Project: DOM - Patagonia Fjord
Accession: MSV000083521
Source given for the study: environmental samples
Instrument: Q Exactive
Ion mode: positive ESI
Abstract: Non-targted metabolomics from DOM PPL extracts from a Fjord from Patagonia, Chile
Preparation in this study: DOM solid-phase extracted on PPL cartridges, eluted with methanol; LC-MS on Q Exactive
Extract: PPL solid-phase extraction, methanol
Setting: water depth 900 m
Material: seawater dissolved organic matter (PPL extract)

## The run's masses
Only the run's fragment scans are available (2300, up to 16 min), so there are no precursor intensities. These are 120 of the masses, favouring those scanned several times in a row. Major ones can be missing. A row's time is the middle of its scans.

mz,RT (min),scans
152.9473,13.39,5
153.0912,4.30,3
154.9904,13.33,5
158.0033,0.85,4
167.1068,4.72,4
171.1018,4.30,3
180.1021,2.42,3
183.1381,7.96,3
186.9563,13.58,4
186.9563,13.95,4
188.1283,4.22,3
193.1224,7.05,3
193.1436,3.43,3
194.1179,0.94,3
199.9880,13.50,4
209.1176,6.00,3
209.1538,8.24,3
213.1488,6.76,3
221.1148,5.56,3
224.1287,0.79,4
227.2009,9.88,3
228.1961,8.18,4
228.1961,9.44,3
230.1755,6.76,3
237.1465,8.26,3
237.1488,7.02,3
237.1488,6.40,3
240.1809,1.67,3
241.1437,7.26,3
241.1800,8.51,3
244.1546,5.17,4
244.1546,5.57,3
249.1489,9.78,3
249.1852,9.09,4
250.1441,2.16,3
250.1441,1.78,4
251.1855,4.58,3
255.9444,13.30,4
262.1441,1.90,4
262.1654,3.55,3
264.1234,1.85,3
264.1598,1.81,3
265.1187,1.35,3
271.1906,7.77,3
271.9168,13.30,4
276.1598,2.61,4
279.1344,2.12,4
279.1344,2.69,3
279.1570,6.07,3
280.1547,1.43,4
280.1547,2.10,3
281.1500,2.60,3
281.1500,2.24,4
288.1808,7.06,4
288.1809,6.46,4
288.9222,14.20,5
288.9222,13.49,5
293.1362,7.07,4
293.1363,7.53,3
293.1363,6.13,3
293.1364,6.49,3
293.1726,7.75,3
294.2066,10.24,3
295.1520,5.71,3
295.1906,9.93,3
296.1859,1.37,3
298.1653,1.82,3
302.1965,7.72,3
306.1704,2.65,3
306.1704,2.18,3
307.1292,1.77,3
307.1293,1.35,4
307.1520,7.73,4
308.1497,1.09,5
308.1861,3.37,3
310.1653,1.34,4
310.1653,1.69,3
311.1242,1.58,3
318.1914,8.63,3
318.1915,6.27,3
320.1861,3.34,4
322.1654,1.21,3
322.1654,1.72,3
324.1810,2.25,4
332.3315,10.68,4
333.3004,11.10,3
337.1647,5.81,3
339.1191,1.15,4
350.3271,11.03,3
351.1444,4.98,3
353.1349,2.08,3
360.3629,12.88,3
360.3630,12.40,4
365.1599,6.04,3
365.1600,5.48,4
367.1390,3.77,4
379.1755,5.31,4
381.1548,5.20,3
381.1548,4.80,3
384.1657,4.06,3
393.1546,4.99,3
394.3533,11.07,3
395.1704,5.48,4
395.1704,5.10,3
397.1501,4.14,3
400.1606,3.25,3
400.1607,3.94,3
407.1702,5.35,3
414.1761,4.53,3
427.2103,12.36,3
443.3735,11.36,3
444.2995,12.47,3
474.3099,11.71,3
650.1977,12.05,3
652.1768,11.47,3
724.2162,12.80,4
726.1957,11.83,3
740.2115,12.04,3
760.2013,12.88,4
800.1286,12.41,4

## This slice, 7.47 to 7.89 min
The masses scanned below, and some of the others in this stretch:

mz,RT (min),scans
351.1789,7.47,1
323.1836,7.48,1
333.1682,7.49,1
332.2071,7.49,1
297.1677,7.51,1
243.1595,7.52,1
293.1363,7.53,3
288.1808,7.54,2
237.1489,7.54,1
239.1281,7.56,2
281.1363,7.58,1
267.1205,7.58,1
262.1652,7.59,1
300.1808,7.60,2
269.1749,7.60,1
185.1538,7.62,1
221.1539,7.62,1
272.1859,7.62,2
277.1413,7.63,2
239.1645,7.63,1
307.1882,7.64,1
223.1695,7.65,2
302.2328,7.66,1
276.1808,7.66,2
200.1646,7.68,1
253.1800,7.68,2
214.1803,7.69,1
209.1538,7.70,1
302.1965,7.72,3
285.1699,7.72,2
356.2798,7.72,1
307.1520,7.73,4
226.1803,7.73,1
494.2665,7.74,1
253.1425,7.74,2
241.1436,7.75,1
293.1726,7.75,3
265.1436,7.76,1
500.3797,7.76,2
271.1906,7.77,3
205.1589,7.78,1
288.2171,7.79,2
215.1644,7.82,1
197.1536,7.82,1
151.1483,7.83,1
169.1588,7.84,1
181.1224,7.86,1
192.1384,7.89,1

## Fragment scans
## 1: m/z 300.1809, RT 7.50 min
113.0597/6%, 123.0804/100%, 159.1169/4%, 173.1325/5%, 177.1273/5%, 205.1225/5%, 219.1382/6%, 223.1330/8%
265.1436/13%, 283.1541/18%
C15H26NO5+; most likely C15H22O5 as [M+NH4]+. No structure assigned.
Structure candidates for C15H22O5 [M+NH4]+, most likely first: artemisinin, CC1CCC2C(C)C(=O)OC3OC4(C)CCC1C32OO4 0.09; CC1CCC2C(C)C(=O)OC3OC4CC1C32OC4(C)O 0.04; other 0.87
Peak formulas, by exact mass: 113.0597 C6H9O2+; 159.1169 C12H15+; 173.1325 C13H17+; 177.1273 C12H17O+; 205.1225 C13H17O2+; 219.1382 C14H19O2+; 223.1330 C13H19O3+ (C2H7NO2 lost); 265.1436 C15H21O4+ (H2O + NH3 lost); 283.1541 C15H23O5+ (NH3 lost)

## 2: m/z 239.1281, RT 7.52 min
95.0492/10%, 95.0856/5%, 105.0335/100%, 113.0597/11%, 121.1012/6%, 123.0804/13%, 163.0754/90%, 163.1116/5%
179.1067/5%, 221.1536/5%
C13H19O4+; most likely C13H18O4 as [M+H]+. No structure assigned. Class: Benzene and substituted derivatives.
Peak formulas, by exact mass: 95.0492 C6H7O+; 95.0856 C7H11+; 105.0335 C7H5O+; 113.0597 C6H9O2+; 163.0754 C10H11O2+ (C3H8O2 lost); 163.1116 C11H15O+ (C2H4O3 lost); 179.1067 C11H15O2+ (C2H4O2 lost)

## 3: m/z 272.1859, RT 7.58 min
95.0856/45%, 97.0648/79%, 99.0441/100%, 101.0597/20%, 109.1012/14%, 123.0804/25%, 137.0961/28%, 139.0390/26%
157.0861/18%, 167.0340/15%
C14H26NO4+; most likely C14H22O4 as [M+NH4]+. No structure assigned.
Peak formulas, by exact mass: 95.0856 C7H11+; 97.0648 C6H9O+; 99.0441 C5H7O2+; 101.0597 C5H9O2+; 109.1012 C8H13+; 137.0961 C9H13O+; 139.0390 C7H7O3+; 157.0861 C8H13O3+

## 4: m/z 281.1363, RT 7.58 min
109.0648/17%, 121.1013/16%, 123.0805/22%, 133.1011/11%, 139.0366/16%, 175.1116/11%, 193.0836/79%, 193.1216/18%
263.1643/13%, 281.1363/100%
C13H22NaO5+; most likely C13H22O5 as [M+Na]+. No structure assigned. Another ion of the same compound would help confirm this.
Peak formulas, by exact mass: 109.0648 C7H9O+; 133.1011 C10H13+; 139.0366 C5H8NaO3+; 175.1116 C12H15O+; 193.0836 C9H14NaO3+ (C4H8O2 lost); 193.1216 C12H17O2+; 281.1363 C13H22NaO5+ (precursor)

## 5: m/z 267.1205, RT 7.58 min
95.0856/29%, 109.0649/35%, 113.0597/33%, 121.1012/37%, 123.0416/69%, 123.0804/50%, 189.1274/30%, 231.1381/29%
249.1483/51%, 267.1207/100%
C12H20NaO5+; most likely C12H20O5 as [M+Na]+. No structure assigned. This scan alone may not settle the call.
Peak formulas, by exact mass: 95.0856 C7H11+; 109.0649 C7H9O+; 113.0597 C6H9O2+; 123.0416 C5H8NaO2+; 267.1207 C12H20NaO5+ (precursor)

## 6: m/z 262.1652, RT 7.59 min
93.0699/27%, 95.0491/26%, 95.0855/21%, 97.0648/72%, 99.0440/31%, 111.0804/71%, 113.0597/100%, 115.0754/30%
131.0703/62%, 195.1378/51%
Appears at about the same time as scan 5, and together they fit one molecule, C12H20O5, as [M+Na]+ there and [M+NH4]+ here. That would make the ion C12H24NO5+.
Peak formulas, by exact mass: 93.0699 C7H9+; 95.0491 C6H7O+; 95.0855 C7H11+; 97.0648 C6H9O+; 99.0440 C5H7O2+; 111.0804 C7H11O+; 113.0597 C6H9O2+; 115.0754 C6H11O2+; 131.0703 C6H11O3+

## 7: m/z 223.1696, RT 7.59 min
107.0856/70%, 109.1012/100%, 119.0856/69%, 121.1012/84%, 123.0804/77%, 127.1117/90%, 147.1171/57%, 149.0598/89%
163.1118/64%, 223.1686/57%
The ion is C14H23O2+.
Peak formulas, by exact mass: 107.0856 C8H11+; 109.1012 C8H13+; 119.0856 C9H11+; 127.1117 C8H15O+ (C6H8O lost); 147.1171 C11H15+ (C3H8O2 lost); 163.1118 C11H15O+ (C3H8O lost); 223.1686 C14H23O2+ (precursor)

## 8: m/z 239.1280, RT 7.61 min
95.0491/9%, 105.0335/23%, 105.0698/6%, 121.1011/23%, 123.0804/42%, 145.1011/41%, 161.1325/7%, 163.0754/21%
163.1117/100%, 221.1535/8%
C13H19O4+; most likely C13H18O4 as [M+H]+. No structure assigned.
Peak formulas, by exact mass: 95.0491 C6H7O+; 105.0335 C7H5O+; 105.0698 C8H9+; 145.1011 C11H13+ (C2H6O4 lost); 161.1325 C12H17+ (CH2O4 lost); 163.0754 C10H11O2+ (C3H8O2 lost); 163.1117 C11H15O+ (C2H4O3 lost)

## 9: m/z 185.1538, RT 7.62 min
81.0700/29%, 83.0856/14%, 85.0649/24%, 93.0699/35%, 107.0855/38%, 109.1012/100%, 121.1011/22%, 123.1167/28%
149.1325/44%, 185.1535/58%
C11H21O2+; most likely C11H20O2 as [M+H]+. No structure assigned.
Peak formulas, by exact mass: 81.0700 C6H9+; 83.0856 C6H11+; 85.0649 C5H9O+; 93.0699 C7H9+; 107.0855 C8H11+; 109.1012 C8H13+ (C3H8O2 lost); 123.1167 C9H15+ (C2H6O2 lost); 149.1325 C11H17+ (2 H2O lost); 185.1535 C11H21O2+ (precursor)

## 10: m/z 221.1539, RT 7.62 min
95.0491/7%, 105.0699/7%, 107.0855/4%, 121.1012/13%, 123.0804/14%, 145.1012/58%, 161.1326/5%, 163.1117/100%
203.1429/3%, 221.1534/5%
The ion is C14H21O2+.
Peak formulas, by exact mass: 95.0491 C6H7O+; 105.0699 C8H9+; 145.1012 C11H13+ (C3H8O2 lost); 161.1326 C12H17+ (C2H4O2 lost); 163.1117 C11H15O+ (C3H6O lost); 221.1534 C14H21O2+ (precursor)

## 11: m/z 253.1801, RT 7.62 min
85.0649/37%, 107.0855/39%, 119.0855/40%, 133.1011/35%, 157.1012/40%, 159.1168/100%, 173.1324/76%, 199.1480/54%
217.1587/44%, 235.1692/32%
The ion is C15H25O3+.
Peak formulas, by exact mass: 85.0649 C5H9O+; 107.0855 C8H11+; 119.0855 C9H11+; 133.1011 C10H13+; 157.1012 C12H13+; 159.1168 C12H15+; 173.1324 C13H17+; 199.1480 C15H19+ (3 H2O lost); 217.1587 C15H21O+ (2 H2O lost); 235.1692 C15H23O2+ (H2O lost)

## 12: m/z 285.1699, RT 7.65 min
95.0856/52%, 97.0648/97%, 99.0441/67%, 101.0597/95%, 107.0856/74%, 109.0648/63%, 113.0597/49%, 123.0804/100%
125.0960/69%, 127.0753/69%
The ion is C15H25O5+.
Peak formulas, by exact mass: 95.0856 C7H11+; 97.0648 C6H9O+; 99.0441 C5H7O2+; 101.0597 C5H9O2+; 107.0856 C8H11+; 109.0648 C7H9O+; 113.0597 C6H9O2+; 125.0960 C8H13O+; 127.0753 C7H11O2+

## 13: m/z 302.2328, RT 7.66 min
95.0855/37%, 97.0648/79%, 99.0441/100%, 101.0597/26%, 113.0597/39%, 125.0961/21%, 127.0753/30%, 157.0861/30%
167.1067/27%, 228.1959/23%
Tentative composition C16H32NO4+.
Peak formulas, by exact mass: 95.0855 C7H11+; 97.0648 C6H9O+; 99.0441 C5H7O2+; 101.0597 C5H9O2+; 113.0597 C6H9O2+; 125.0961 C8H13O+; 127.0753 C7H11O2+; 157.0861 C8H13O3+; 228.1959 C13H26NO2+ (C3H6O2 lost)

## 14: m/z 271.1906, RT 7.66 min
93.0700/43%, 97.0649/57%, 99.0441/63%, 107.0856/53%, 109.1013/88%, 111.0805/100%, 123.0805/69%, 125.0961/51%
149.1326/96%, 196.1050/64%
The ion is C15H27O4+.
Peak formulas, by exact mass: 93.0700 C7H9+; 97.0649 C6H9O+; 99.0441 C5H7O2+; 107.0856 C8H11+; 109.1013 C8H13+; 111.0805 C7H11O+; 125.0961 C8H13O+; 149.1326 C11H17+

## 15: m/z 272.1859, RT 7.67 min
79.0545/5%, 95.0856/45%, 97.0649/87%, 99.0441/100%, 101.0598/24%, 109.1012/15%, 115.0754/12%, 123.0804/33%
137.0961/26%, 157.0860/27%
The ion is C14H26NO4+.
Peak formulas, by exact mass: 79.0545 C6H7+; 95.0856 C7H11+; 97.0649 C6H9O+; 99.0441 C5H7O2+; 101.0598 C5H9O2+; 109.1012 C8H13+; 115.0754 C6H11O2+; 137.0961 C9H13O+; 157.0860 C8H13O3+

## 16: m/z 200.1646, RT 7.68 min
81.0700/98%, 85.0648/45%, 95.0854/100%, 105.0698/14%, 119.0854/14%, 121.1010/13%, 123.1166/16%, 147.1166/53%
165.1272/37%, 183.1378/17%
The ion is C11H22NO2+.
Peak formulas, by exact mass: 81.0700 C6H9+; 85.0648 C5H9O+; 95.0854 C7H11+; 105.0698 C8H9+; 119.0854 C9H11+; 123.1166 C9H15+ (C2H7NO2 lost); 147.1166 C11H15+ (2 H2O + NH3 lost); 165.1272 C11H17O+ (H2O + NH3 lost); 183.1378 C11H19O2+ (NH3 lost)

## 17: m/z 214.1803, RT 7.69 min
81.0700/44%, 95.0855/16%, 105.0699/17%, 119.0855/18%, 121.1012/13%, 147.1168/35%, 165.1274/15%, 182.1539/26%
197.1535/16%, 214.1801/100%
The ion is C12H24NO2+.
Peak formulas, by exact mass: 81.0700 C6H9+; 95.0855 C7H11+; 105.0699 C8H9+; 119.0855 C9H11+; 147.1168 C11H15+; 165.1274 C11H17O+; 182.1539 C11H20NO+ (CH4O lost); 197.1535 C12H21O2+ (NH3 lost); 214.1801 C12H24NO2+ (precursor)

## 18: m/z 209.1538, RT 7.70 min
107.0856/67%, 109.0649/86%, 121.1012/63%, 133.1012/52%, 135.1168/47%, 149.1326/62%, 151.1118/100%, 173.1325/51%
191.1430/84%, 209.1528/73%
The ion is C13H21O2+.
Peak formulas, by exact mass: 107.0856 C8H11+; 109.0649 C7H9O+; 133.1012 C10H13+ (C3H8O2 lost); 135.1168 C10H15+ (C3H6O2 lost); 149.1326 C11H17+ (C2H4O2 lost); 151.1118 C10H15O+ (C3H6O lost); 173.1325 C13H17+ (2 H2O lost); 191.1430 C13H19O+ (H2O lost); 209.1528 C13H21O2+ (precursor)

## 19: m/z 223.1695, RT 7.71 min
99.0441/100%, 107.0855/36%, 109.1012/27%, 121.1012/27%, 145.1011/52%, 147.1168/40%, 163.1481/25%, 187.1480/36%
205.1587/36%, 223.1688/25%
C14H23O2+; most likely C14H22O2 as [M+H]+. No structure assigned.
Peak formulas, by exact mass: 99.0441 C5H7O2+; 107.0855 C8H11+; 109.1012 C8H13+; 145.1011 C11H13+; 147.1168 C11H15+ (C3H8O2 lost); 163.1481 C12H19+ (C2H4O2 lost); 187.1480 C14H19+ (2 H2O lost); 205.1587 C14H21O+ (H2O lost); 223.1688 C14H23O2+ (precursor)

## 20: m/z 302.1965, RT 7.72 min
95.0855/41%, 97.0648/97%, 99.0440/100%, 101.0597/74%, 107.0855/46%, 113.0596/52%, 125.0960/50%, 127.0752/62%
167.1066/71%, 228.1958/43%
The ion is C15H28NO5+.
Peak formulas, by exact mass: 95.0855 C7H11+; 97.0648 C6H9O+; 99.0440 C5H7O2+; 101.0597 C5H9O2+; 107.0855 C8H11+; 113.0596 C6H9O2+; 125.0960 C8H13O+; 127.0752 C7H11O2+; 167.1066 C10H15O2+; 228.1958 C13H26NO2+ (C2H2O3 lost)

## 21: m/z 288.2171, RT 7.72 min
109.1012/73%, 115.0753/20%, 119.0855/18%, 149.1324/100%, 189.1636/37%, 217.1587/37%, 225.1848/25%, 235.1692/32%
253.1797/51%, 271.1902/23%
C15H30NO4+; most likely C15H26O4 as [M+NH4]+. No structure assigned.
Peak formulas, by exact mass: 109.1012 C8H13+; 115.0753 C6H11O2+; 119.0855 C9H11+; 149.1324 C11H17+; 189.1636 C14H21+; 217.1587 C15H21O+; 225.1848 C14H25O2+ (CH5NO2 lost); 235.1692 C15H23O2+ (2 H2O + NH3 lost); 253.1797 C15H25O3+ (H2O + NH3 lost); 271.1902 C15H27O4+ (NH3 lost)

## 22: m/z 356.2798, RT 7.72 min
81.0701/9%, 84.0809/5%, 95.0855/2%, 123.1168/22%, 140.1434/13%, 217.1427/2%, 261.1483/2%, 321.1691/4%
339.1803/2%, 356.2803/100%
C20H38NO4+; most likely C20H37NO4 as [M+H]+. No structure assigned. Class: Fatty Acyls.
Peak formulas, by exact mass: 81.0701 C6H9+; 84.0809 C5H10N+; 95.0855 C7H11+; 123.1168 C9H15+; 140.1434 C9H18N+; 217.1427 C11H21O4+; 356.2803 C20H38NO4+ (precursor)

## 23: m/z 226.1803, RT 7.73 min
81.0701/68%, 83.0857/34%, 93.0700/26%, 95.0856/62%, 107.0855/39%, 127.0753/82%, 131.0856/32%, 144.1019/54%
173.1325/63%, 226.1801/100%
The ion is C13H24NO2+.
Peak formulas, by exact mass: 81.0701 C6H9+; 83.0857 C6H11+; 93.0700 C7H9+; 95.0856 C7H11+; 107.0855 C8H11+; 127.0753 C7H11O2+ (C6H13N lost); 131.0856 C10H11+; 144.1019 C7H14NO2+ (C6H10 lost); 173.1325 C13H17+ (2 H2O + NH3 lost); 226.1801 C13H24NO2+ (precursor)

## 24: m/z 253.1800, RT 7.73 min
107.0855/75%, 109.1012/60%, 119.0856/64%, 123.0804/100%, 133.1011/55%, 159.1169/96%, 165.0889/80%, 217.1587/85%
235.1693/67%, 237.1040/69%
The ion is C15H25O3+.
Peak formulas, by exact mass: 107.0855 C8H11+; 109.1012 C8H13+; 119.0856 C9H11+; 133.1011 C10H13+; 159.1169 C12H15+; 217.1587 C15H21O+ (2 H2O lost); 235.1693 C15H23O2+ (H2O lost)

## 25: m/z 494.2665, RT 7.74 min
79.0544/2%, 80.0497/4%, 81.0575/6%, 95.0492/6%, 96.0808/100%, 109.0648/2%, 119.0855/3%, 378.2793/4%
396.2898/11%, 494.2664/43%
Losses from the precursor: H3PO4 to 396.2898. Tentative formulas, best first: C26H41NO6P+ 0.74. If right, neutral C26H40NO6P, [M+H]+. If C26H41NO6P+: fragment formulas: 396.2898 C26H38NO2+, 96.0808 C6H10N+, 95.0492 C6H7O+.

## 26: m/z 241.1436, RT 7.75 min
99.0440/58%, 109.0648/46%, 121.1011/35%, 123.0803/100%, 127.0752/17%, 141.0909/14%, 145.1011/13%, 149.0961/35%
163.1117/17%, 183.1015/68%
The ion is C13H21O4+.
Peak formulas, by exact mass: 99.0440 C5H7O2+; 109.0648 C7H9O+; 127.0752 C7H11O2+; 141.0909 C8H13O2+; 145.1011 C11H13+; 149.0961 C10H13O+ (C3H8O3 lost); 163.1117 C11H15O+ (C2H6O3 lost); 183.1015 C10H15O3+ (C3H6O lost)

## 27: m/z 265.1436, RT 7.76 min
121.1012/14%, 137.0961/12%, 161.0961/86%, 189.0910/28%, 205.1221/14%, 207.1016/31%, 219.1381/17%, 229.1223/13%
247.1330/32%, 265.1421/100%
The ion is C15H21O4+.
Peak formulas, by exact mass: 137.0961 C9H13O+; 161.0961 C11H13O+; 189.0910 C12H13O2+ (C3H8O2 lost); 205.1221 C13H17O2+ (C2H4O2 lost); 207.1016 C12H15O3+ (C3H6O lost); 219.1381 C14H19O2+ (CH2O2 lost); 229.1223 C15H17O2+ (2 H2O lost); 247.1330 C15H19O3+ (H2O lost); 265.1421 C15H21O4+ (precursor)

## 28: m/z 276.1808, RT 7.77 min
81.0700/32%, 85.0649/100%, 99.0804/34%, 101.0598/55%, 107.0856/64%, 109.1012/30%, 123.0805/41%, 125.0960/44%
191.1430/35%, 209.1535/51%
Elutes with scan 4, and the two masses fit one molecule, C13H22O5, as [M+Na]+ there and [M+NH4]+ here. So this ion is probably C13H26NO5+.
Peak formulas, by exact mass: 81.0700 C6H9+; 85.0649 C5H9O+; 99.0804 C6H11O+; 101.0598 C5H9O2+; 107.0856 C8H11+; 109.1012 C8H13+; 125.0960 C8H13O+

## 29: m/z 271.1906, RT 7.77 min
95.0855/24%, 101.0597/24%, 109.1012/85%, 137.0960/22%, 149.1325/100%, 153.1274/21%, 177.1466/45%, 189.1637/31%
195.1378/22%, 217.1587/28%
Comes out with scan 21, and the two masses fit one molecule, C15H26O4, as [M+NH4]+ there and [M+H]+ here. The ion is then C15H27O4+.
Peak formulas, by exact mass: 95.0855 C7H11+; 101.0597 C5H9O2+; 109.1012 C8H13+; 137.0960 C9H13O+; 149.1325 C11H17+; 153.1274 C10H17O+; 189.1637 C14H21+; 195.1378 C12H19O2+ (C3H8O2 lost); 217.1587 C15H21O+ (3 H2O lost)

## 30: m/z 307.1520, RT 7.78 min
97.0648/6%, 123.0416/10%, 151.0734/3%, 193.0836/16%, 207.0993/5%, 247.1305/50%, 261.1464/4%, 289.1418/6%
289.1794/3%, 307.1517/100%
C15H24NaO5+; most likely C15H24O5 as [M+Na]+. No structure assigned.
Structure candidates for C15H24O5 [M+Na]+, most likely first: Dihydroartemisinin, CC1CCC2C(C)C(O)OC3OC4(C)CCC1C32OO4 0.10; other 0.90
Peak formulas, by exact mass: 97.0648 C6H9O+; 123.0416 C5H8NaO2+; 151.0734 C7H12NaO2+; 193.0836 C9H14NaO3+; 207.0993 C10H16NaO3+; 247.1305 C13H20NaO3+ (C2H4O2 lost); 261.1464 C14H22NaO3+ (CH2O2 lost); 289.1418 C15H22NaO4+ (H2O lost); 307.1517 C15H24NaO5+ (precursor)

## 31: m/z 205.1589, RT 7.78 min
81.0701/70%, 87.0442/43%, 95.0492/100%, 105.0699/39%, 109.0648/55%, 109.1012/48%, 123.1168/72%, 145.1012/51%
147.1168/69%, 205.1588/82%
The ion is C14H21O+.
Peak formulas, by exact mass: 81.0701 C6H9+; 95.0492 C6H7O+; 105.0699 C8H9+; 109.0648 C7H9O+ (C7H12 lost); 109.1012 C8H13+ (C6H8O lost); 123.1168 C9H15+ (C5H6O lost); 145.1012 C11H13+ (C3H8O lost); 147.1168 C11H15+ (C3H6O lost); 205.1588 C14H21O+ (precursor)

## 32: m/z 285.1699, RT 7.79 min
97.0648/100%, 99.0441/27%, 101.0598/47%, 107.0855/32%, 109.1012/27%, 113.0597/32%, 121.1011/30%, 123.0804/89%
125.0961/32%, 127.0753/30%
Appears at about the same time as scan 30, and the two masses fit one molecule, C15H24O5, as [M+Na]+ there and [M+H]+ here. So this ion is probably C15H25O5+.
Peak formulas, by exact mass: 97.0648 C6H9O+; 99.0441 C5H7O2+; 101.0598 C5H9O2+; 107.0855 C8H11+; 109.1012 C8H13+; 113.0597 C6H9O2+; 125.0961 C8H13O+; 127.0753 C7H11O2+

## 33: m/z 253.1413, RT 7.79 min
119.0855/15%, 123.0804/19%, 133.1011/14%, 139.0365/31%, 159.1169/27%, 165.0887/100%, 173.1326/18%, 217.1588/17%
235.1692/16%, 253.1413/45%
The ion is C12H22NaO4+. Another ion of the same compound would help confirm this.
Peak formulas, by exact mass: 119.0855 C9H11+; 133.1011 C10H13+; 139.0365 C5H8NaO3+; 159.1169 C12H15+; 165.0887 C8H14NaO2+ (C4H8O2 lost); 253.1413 C12H22NaO4+ (precursor)

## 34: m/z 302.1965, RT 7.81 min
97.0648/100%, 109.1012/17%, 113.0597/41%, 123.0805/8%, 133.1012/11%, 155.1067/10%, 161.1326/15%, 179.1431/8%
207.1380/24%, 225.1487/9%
Appears at about the same time as scan 30, and the two masses fit one molecule, C15H24O5, as [M+Na]+ there and [M+NH4]+ here. That would make the ion C15H28NO5+.
Peak formulas, by exact mass: 97.0648 C6H9O+; 109.1012 C8H13+; 113.0597 C6H9O2+; 133.1012 C10H13+; 155.1067 C9H15O2+; 161.1326 C12H17+; 179.1431 C12H19O+; 207.1380 C13H19O2+; 225.1487 C13H21O3+ (C2H7NO2 lost)

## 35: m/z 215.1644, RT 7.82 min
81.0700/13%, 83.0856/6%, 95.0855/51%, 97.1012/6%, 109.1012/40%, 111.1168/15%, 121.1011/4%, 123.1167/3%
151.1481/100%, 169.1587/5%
The ion is C12H23O3+.
Peak formulas, by exact mass: 81.0700 C6H9+; 83.0856 C6H11+; 95.0855 C7H11+; 97.1012 C7H13+; 109.1012 C8H13+; 111.1168 C8H15+; 151.1481 C11H19+ (CH2O2 + H2O lost); 169.1587 C11H21O+ (CH2O2 lost)

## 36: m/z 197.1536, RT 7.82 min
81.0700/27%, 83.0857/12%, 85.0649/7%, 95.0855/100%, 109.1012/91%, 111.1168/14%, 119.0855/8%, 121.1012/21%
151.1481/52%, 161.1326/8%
The ion is C12H21O2+.
Peak formulas, by exact mass: 81.0700 C6H9+; 83.0857 C6H11+; 85.0649 C5H9O+; 95.0855 C7H11+; 109.1012 C8H13+ (C4H8O2 lost); 111.1168 C8H15+ (C4H6O2 lost); 119.0855 C9H11+; 151.1481 C11H19+ (CH2O2 lost); 161.1326 C12H17+ (2 H2O lost)

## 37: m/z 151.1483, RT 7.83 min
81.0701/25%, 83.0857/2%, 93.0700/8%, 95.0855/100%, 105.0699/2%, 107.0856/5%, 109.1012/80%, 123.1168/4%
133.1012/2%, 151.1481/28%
The ion is C11H19+.
Peak formulas, by exact mass: 81.0701 C6H9+ (C5H10 lost); 93.0700 C7H9+ (C4H10 lost); 95.0855 C7H11+ (C4H8 lost); 107.0856 C8H11+ (C3H8 lost); 109.1012 C8H13+ (C3H6 lost); 123.1168 C9H15+ (C2H4 lost); 151.1481 C11H19+ (precursor)

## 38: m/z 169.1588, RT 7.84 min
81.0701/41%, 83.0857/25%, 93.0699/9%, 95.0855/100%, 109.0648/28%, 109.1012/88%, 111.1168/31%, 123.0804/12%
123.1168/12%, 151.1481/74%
C11H21O+; most likely C11H20O as [M+H]+. No structure assigned.
Structure candidates for C11H20O [M+H]+, most likely first: 4,8-Dimethylnona-3,7-dien-2-ol, CC(C)=CCCC(C)=CC(C)O 0.05; 5,7-dimethylnon-5-en-2-one, CCC(C)C=C(C)CCC(C)=O 0.05; 6,8-dimethylnon-5-en-2-one, CC(=O)CCC=C(C)CC(C)C 0.05; 5-methyldec-5-en-2-one, CCCCC=C(C)CCC(C)=O 0.05; other 0.80
Peak formulas, by exact mass: 81.0701 C6H9+ (C5H12O lost); 83.0857 C6H11+ (C5H10O lost); 95.0855 C7H11+ (C4H10O lost); 109.1012 C8H13+ (C3H8O lost); 111.1168 C8H15+ (C3H6O lost); 123.1168 C9H15+ (C2H6O lost); 151.1481 C11H19+ (H2O lost)

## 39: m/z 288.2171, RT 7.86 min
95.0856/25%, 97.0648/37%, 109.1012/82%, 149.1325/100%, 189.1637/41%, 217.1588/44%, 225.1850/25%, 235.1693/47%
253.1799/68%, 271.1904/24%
C15H30NO4+; most likely C15H26O4 as [M+NH4]+. No structure assigned.
Peak formulas, by exact mass: 95.0856 C7H11+; 97.0648 C6H9O+; 109.1012 C8H13+; 149.1325 C11H17+; 189.1637 C14H21+; 217.1588 C15H21O+; 225.1850 C14H25O2+ (CH5NO2 lost); 235.1693 C15H23O2+ (2 H2O + NH3 lost); 253.1799 C15H25O3+ (H2O + NH3 lost); 271.1904 C15H27O4+ (NH3 lost)

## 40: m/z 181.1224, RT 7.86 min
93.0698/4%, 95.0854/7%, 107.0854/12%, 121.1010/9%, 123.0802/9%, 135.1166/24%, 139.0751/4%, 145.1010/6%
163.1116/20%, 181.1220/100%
Neutral formula C11H16O2 ([M+H]+); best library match Dihydroactinidiolide, SMILES C1(C)(C)CCCC2(C)OC(=O)C=C12. (Benzofurans).
Peak formulas, by exact mass: 93.0698 C7H9+ (C4H8O2 lost); 95.0854 C7H11+ (C4H6O2 lost); 107.0854 C8H11+ (C3H6O2 lost); 135.1166 C10H15+ (CH2O2 lost); 139.0751 C8H11O2+ (C3H6 lost); 145.1010 C11H13+ (2 H2O lost); 163.1116 C11H15O+ (H2O lost); 181.1220 C11H17O2+ (precursor)

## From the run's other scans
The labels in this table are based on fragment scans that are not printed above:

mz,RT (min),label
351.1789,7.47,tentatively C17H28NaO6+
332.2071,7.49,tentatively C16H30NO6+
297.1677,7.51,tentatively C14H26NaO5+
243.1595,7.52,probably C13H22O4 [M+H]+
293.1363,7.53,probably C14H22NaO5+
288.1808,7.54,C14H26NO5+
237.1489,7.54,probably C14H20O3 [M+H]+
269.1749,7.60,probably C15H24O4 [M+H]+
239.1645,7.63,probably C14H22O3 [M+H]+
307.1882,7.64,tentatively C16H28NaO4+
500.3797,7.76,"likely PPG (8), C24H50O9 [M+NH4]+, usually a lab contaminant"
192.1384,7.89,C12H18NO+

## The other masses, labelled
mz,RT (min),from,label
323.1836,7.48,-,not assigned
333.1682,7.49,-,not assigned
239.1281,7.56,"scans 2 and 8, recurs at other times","probably C13H18O4 [M+H]+ (perhaps background, or a peak's tail)"
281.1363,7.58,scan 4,probably C13H22O5 [M+Na]+
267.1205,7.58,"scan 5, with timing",probably [M+Na]+ of the molecule that gives 262.1652 (C12H20O5)
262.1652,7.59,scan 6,probably C12H20O5 [M+NH4]+
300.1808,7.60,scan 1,probably C15H22O5 [M+NH4]+
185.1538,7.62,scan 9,probably C11H20O2 [M+H]+
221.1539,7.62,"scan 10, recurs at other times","C14H21O2+ (perhaps background, or a peak's tail)"
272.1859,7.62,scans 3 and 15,probably C14H22O4 [M+NH4]+
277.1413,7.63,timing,probably [M+Na]+ of the molecule that gives 272.1859 (C14H22O4)
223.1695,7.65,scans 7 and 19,probably C14H22O2 [M+H]+
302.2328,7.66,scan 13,tentatively C16H32NO4+
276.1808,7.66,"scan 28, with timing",probably [M+NH4]+ of the molecule that gives 281.1363 (C13H22O5)
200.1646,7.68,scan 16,C11H22NO2+
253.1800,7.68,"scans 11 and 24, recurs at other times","C15H25O3+ (perhaps background, or a peak's tail)"
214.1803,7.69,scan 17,C12H24NO2+
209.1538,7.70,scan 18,C13H21O2+
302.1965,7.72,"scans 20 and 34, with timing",probably [M+NH4]+ of the molecule that gives 307.1520 (C15H24O5)
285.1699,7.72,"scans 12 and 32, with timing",probably [M+H]+ of the molecule that gives 307.1520 (C15H24O5)
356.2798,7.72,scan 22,probably C20H37NO4 [M+H]+
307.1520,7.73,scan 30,probably C15H24O5 [M+Na]+
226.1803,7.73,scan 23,C13H24NO2+
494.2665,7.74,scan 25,not assigned
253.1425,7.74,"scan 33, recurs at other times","probably C12H22NaO4+ (perhaps background, or a peak's tail)"
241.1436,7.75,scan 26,C13H21O4+
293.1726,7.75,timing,probably [M+Na]+ of the molecule that gives 271.1906 (C15H26O4)
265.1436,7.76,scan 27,C15H21O4+
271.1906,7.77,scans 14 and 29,probably C15H26O4 [M+H]+
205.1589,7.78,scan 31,C14H21O+
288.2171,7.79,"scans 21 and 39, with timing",probably [M+NH4]+ of the molecule that gives 271.1906 (C15H26O4)
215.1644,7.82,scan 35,C12H23O3+
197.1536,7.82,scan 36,C12H21O2+
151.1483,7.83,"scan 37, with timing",probably [M+H-H2O]+ of the molecule that gives 169.1588 (C11H20O)
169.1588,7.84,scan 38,probably C11H20O [M+H]+
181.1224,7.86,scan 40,"putatively Dihydroactinidiolide, C11H16O2 [M+H]+"

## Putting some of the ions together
- At 7.58 min, 2 masses probably come from one molecule, C13H22O5: 281.1363 [M+Na]+ and 276.1808 [M+NH4]+.
- At 7.59 min, 2 masses probably come from one molecule, C12H20O5: 262.1652 [M+NH4]+ and 267.1205 [M+Na]+.
- At 7.62 min, 2 masses probably come from one molecule, C14H22O4: 272.1859 [M+NH4]+ and 277.1413 [M+Na]+.
- At 7.73 min, 3 masses probably come from one molecule, C15H24O5: 307.1520 [M+Na]+, 285.1699 [M+H]+ and 302.1965 [M+NH4]+.
- At 7.77 min, 3 masses probably come from one molecule, C15H26O4: 271.1906 [M+H]+, 293.1726 [M+Na]+ and 288.2171 [M+NH4]+.
- At 7.84 min, 2 masses probably come from one molecule, C11H20O: 169.1588 [M+H]+ and 151.1483 [M+H-H2O]+.